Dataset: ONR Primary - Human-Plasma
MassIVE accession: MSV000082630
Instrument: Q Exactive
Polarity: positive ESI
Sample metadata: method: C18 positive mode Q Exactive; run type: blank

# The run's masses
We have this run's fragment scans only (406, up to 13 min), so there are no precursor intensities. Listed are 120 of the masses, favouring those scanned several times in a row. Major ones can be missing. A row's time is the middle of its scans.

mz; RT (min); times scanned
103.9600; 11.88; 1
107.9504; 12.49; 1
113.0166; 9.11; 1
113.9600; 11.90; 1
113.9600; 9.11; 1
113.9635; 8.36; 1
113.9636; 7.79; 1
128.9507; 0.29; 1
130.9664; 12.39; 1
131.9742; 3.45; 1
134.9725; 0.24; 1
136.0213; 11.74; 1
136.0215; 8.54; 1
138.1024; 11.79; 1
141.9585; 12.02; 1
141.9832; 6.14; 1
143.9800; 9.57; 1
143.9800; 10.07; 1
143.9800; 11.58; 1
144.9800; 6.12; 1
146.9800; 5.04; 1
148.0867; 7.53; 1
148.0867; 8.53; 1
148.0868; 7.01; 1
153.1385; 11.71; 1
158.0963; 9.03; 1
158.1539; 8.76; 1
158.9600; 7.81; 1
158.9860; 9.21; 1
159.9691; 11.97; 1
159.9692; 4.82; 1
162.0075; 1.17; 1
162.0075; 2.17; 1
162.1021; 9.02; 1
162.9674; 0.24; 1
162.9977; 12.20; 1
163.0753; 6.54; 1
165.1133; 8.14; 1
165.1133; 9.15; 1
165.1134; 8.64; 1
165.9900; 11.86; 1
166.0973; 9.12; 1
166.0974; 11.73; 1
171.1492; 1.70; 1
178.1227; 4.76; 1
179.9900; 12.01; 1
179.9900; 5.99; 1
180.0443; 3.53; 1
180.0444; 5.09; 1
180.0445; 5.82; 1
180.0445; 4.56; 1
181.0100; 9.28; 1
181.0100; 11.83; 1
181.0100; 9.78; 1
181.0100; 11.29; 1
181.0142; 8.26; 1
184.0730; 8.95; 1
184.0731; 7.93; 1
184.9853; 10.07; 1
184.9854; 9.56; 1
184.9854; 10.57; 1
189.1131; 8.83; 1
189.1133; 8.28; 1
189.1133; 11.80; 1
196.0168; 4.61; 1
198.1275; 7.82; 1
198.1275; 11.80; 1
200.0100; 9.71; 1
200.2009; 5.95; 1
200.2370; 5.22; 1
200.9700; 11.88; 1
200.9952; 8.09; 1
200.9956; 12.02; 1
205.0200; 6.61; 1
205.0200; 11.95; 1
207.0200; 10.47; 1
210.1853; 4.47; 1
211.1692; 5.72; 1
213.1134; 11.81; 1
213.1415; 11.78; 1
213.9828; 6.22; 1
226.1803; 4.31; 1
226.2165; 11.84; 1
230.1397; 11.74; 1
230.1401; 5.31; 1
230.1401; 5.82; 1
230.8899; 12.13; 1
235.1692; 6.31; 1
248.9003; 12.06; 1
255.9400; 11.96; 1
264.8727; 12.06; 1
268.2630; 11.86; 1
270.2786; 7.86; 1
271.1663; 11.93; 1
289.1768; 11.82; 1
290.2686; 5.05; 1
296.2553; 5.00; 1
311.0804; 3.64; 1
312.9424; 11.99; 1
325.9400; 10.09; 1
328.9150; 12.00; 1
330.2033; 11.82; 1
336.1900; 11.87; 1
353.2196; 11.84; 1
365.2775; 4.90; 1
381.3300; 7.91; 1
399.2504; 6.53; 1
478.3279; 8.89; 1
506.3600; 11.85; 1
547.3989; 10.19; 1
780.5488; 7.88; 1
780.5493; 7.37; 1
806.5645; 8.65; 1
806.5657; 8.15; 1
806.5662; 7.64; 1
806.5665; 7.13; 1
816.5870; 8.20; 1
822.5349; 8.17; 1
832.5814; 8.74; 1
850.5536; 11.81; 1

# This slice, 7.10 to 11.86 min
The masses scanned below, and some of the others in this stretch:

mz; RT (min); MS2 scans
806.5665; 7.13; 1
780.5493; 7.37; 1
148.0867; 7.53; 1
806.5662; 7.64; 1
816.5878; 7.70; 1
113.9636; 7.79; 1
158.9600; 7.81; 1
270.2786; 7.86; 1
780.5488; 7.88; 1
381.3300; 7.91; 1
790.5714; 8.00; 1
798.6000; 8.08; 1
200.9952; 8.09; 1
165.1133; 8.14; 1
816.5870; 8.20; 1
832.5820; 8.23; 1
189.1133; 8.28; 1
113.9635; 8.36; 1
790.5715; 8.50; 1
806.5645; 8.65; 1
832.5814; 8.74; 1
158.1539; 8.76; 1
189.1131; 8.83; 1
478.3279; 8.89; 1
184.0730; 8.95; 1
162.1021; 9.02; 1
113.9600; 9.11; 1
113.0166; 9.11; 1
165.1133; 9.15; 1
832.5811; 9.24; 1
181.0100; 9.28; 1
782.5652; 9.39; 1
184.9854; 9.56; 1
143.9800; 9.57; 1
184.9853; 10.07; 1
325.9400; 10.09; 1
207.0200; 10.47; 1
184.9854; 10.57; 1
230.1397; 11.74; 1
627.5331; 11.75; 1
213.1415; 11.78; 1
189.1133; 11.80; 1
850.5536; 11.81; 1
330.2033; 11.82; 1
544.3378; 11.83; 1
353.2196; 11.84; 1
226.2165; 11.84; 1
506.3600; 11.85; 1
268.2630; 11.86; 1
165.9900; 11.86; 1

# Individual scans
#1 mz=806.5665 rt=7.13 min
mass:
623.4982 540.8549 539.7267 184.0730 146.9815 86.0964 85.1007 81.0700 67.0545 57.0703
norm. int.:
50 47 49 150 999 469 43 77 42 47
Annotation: Tentative composition C44H82NNaO8P+. (p = 0.60).
Assigned peaks: 146.9815 C2H5NaO4P+; 86.0964 C5H12N+; 85.1007 C6H13+; 81.0700 C6H9+; 67.0545 C5H7+; 57.0703 C4H9+

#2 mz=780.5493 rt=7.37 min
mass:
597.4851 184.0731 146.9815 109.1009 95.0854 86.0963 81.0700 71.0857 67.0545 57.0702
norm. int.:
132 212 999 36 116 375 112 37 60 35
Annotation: Tentative composition C42H80NNaO8P+. (p = 0.88).
Assigned peaks: 146.9815 C2H5NaO4P+; 95.0854 C7H11+; 86.0963 C5H12N+; 81.0700 C6H9+; 67.0545 C5H7+

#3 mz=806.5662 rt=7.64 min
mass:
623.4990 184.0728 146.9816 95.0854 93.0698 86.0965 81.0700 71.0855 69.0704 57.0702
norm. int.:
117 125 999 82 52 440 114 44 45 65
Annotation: C44H82NNaO8P+; most likely C44H82NO8P as [M+Na]+. No structure assigned. (p = 0.81). Likely class: Glycerophospholipids.
Assigned peaks: 146.9816 C2H5NaO4P+; 95.0854 C7H11+; 93.0698 C7H9+; 86.0965 C5H12N+; 81.0700 C6H9+; 71.0855 C5H11+; 69.0704 C5H9+; 57.0702 C4H9+

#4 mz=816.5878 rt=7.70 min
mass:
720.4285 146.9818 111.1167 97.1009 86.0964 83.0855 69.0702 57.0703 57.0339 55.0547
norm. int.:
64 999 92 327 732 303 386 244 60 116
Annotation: Unassigned.

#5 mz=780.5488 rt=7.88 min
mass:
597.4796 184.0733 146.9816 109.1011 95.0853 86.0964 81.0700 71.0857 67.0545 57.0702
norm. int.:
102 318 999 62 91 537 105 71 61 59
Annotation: C42H80NNaO8P+; most likely C42H80NO8P as [M+Na]+. No structure assigned. (p = 0.87). Likely class: Glycerophospholipids.
Assigned peaks: 146.9816 C2H5NaO4P+; 109.1011 C8H13+; 95.0853 C7H11+; 86.0964 C5H12N+; 81.0700 C6H9+; 71.0857 C5H11+; 67.0545 C5H7+; 57.0702 C4H9+

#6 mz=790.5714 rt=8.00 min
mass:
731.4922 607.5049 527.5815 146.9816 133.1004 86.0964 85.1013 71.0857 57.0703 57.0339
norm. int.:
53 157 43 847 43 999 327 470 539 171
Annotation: Tentatively the lipid PC O-36:4 (C44H82NO7P, [M+Na]+). (p = 0.53).
Assigned peaks: 146.9816 C2H5NaO4P+; 133.1004 C10H13+; 86.0964 C5H12N+; 85.1013 C6H13+; 71.0857 C5H11+; 57.0703 C4H9+; 57.0339 C3H5O+

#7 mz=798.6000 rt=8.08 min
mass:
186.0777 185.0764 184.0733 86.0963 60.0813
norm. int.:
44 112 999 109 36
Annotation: Tentative composition C45H85NO8P+. (p = 0.89). Likely class: Glycerophospholipids.
Assigned peaks: 184.0733 C5H15NO4P+; 86.0963 C5H12N+

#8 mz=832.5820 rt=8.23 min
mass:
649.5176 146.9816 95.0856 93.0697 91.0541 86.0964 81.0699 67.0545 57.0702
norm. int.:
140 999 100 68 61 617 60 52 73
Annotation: C46H84NNaO8P+; most likely C46H84NO8P as [M+Na]+. No structure assigned. (p = 0.84).
Assigned peaks: 146.9816 C2H5NaO4P+; 95.0856 C7H11+; 93.0697 C7H9+; 91.0541 C7H7+; 86.0964 C5H12N+; 81.0699 C6H9+; 67.0545 C5H7+; 57.0702 C4H9+

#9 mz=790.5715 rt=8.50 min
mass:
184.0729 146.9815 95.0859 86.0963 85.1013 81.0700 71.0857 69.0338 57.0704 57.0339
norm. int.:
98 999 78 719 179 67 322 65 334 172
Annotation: Tentatively the lipid PC O-36:4 (C44H82NO7P, [M+Na]+). (p = 0.53).
Assigned peaks: 146.9815 C2H5NaO4P+; 95.0859 C7H11+; 86.0963 C5H12N+; 85.1013 C6H13+; 81.0700 C6H9+; 71.0857 C5H11+; 69.0338 C4H5O+; 57.0704 C4H9+; 57.0339 C3H5O+

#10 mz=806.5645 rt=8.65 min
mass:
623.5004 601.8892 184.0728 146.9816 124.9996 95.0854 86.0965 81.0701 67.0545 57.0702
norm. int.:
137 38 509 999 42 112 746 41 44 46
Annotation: Tentative composition C44H82NNaO8P+. (p = 0.60). Likely class: Glycerophospholipids.
Assigned peaks: 146.9816 C2H5NaO4P+; 95.0854 C7H11+; 86.0965 C5H12N+; 81.0701 C6H9+; 67.0545 C5H7+; 57.0702 C4H9+

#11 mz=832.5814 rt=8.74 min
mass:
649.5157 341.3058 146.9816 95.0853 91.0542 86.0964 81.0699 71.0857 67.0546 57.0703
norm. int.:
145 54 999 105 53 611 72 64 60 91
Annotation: C46H84NNaO8P+; most likely C46H84NO8P as [M+Na]+. No structure assigned. (p = 0.85). Likely class: Glycerophospholipids.
Assigned peaks: 341.3058 C21H41O3+; 146.9816 C2H5NaO4P+; 95.0853 C7H11+; 91.0542 C7H7+; 86.0964 C5H12N+; 81.0699 C6H9+; 71.0857 C5H11+; 67.0546 C5H7+; 57.0703 C4H9+

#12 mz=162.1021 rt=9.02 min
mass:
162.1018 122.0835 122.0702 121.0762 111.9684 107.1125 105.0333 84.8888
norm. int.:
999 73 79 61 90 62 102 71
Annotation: Tentative composition C9H12N3+. The call may need more than this one scan.

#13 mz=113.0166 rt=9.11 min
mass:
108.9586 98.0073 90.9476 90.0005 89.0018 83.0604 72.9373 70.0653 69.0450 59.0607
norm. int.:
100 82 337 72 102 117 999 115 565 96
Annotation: No confident match or formula.

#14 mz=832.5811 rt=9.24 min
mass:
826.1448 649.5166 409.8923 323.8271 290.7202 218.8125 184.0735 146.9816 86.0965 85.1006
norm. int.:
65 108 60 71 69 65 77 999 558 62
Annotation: No confident match or formula.

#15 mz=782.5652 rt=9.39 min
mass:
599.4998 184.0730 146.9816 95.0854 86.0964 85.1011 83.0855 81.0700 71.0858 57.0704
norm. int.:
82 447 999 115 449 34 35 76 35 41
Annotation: C42H82NNaO8P+; most likely C42H82NO8P as [M+Na]+. No structure assigned. (p = 0.74). Likely class: Glycerophospholipids.
Assigned peaks: 599.4998 C37H68NaO4+ (loss of C5H14NO4P); 146.9816 C2H5NaO4P+; 95.0854 C7H11+; 86.0964 C5H12N+; 81.0700 C6H9+; 57.0704 C4H9+

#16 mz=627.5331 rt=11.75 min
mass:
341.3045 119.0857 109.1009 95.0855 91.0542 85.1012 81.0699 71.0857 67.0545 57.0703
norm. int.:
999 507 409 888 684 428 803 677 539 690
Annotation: Tentative composition C41H71O4+. (p = 0.51).
Assigned peaks: 341.3045 C21H41O3+; 119.0857 C9H11+; 109.1009 C8H13+; 95.0855 C7H11+; 91.0542 C7H7+; 85.1012 C6H13+; 81.0699 C6H9+; 71.0857 C5H11+; 67.0545 C5H7+; 57.0703 C4H9+

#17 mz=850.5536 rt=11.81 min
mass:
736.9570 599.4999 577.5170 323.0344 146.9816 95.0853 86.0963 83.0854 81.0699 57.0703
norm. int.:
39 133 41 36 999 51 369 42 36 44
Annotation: Not annotated.

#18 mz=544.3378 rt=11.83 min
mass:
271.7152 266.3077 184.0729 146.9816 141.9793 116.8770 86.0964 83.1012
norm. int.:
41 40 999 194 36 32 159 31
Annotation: Tentatively the lipid LPC 20:4 (C28H50NO7P, [M+H]+). (p = 0.57).
Assigned peaks: 184.0729 C5H15NO4P+; 86.0964 C5H12N+

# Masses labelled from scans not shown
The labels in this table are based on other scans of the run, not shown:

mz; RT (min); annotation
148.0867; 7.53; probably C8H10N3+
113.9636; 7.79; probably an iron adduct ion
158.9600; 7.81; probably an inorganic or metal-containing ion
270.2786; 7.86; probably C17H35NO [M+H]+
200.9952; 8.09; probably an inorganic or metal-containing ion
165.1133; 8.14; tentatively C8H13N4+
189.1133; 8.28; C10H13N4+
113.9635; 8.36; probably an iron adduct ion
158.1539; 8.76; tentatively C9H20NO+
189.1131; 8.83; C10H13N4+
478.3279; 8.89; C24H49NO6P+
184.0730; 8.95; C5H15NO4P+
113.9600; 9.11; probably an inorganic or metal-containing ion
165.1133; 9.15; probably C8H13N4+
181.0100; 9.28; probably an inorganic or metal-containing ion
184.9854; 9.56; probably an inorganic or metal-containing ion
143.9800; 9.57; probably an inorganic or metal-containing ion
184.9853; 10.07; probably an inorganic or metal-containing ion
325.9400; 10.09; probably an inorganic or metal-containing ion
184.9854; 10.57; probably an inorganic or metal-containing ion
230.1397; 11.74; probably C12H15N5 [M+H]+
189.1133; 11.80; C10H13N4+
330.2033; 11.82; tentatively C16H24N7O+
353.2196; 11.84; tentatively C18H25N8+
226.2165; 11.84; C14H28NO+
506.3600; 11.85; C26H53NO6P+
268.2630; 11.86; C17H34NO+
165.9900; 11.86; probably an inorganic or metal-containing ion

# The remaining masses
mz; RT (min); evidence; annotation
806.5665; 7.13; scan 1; tentatively C44H82NNaO8P+
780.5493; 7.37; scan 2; tentatively C42H80NNaO8P+
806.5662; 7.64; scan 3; probably C44H82NO8P [M+Na]+
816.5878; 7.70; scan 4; not assigned
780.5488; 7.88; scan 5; probably C42H80NO8P [M+Na]+
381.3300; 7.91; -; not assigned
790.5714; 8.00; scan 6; tentatively PC O-36:4, C44H82NO7P [M+Na]+
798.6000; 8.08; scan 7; tentatively C45H85NO8P+
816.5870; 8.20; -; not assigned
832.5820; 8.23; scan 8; probably C46H84NO8P [M+Na]+
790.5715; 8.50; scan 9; tentatively PC O-36:4, C44H82NO7P [M+Na]+
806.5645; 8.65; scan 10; tentatively C44H82NNaO8P+
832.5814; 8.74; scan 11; probably C46H84NO8P [M+Na]+
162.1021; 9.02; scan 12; tentatively C9H12N3+
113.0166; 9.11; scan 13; not assigned
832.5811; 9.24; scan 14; not assigned
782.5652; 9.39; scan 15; probably C42H82NO8P [M+Na]+
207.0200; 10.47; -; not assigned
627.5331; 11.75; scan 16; tentatively C41H71O4+
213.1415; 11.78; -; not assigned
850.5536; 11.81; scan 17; not assigned
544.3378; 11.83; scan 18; tentatively LPC 20:4, C28H50NO7P [M+H]+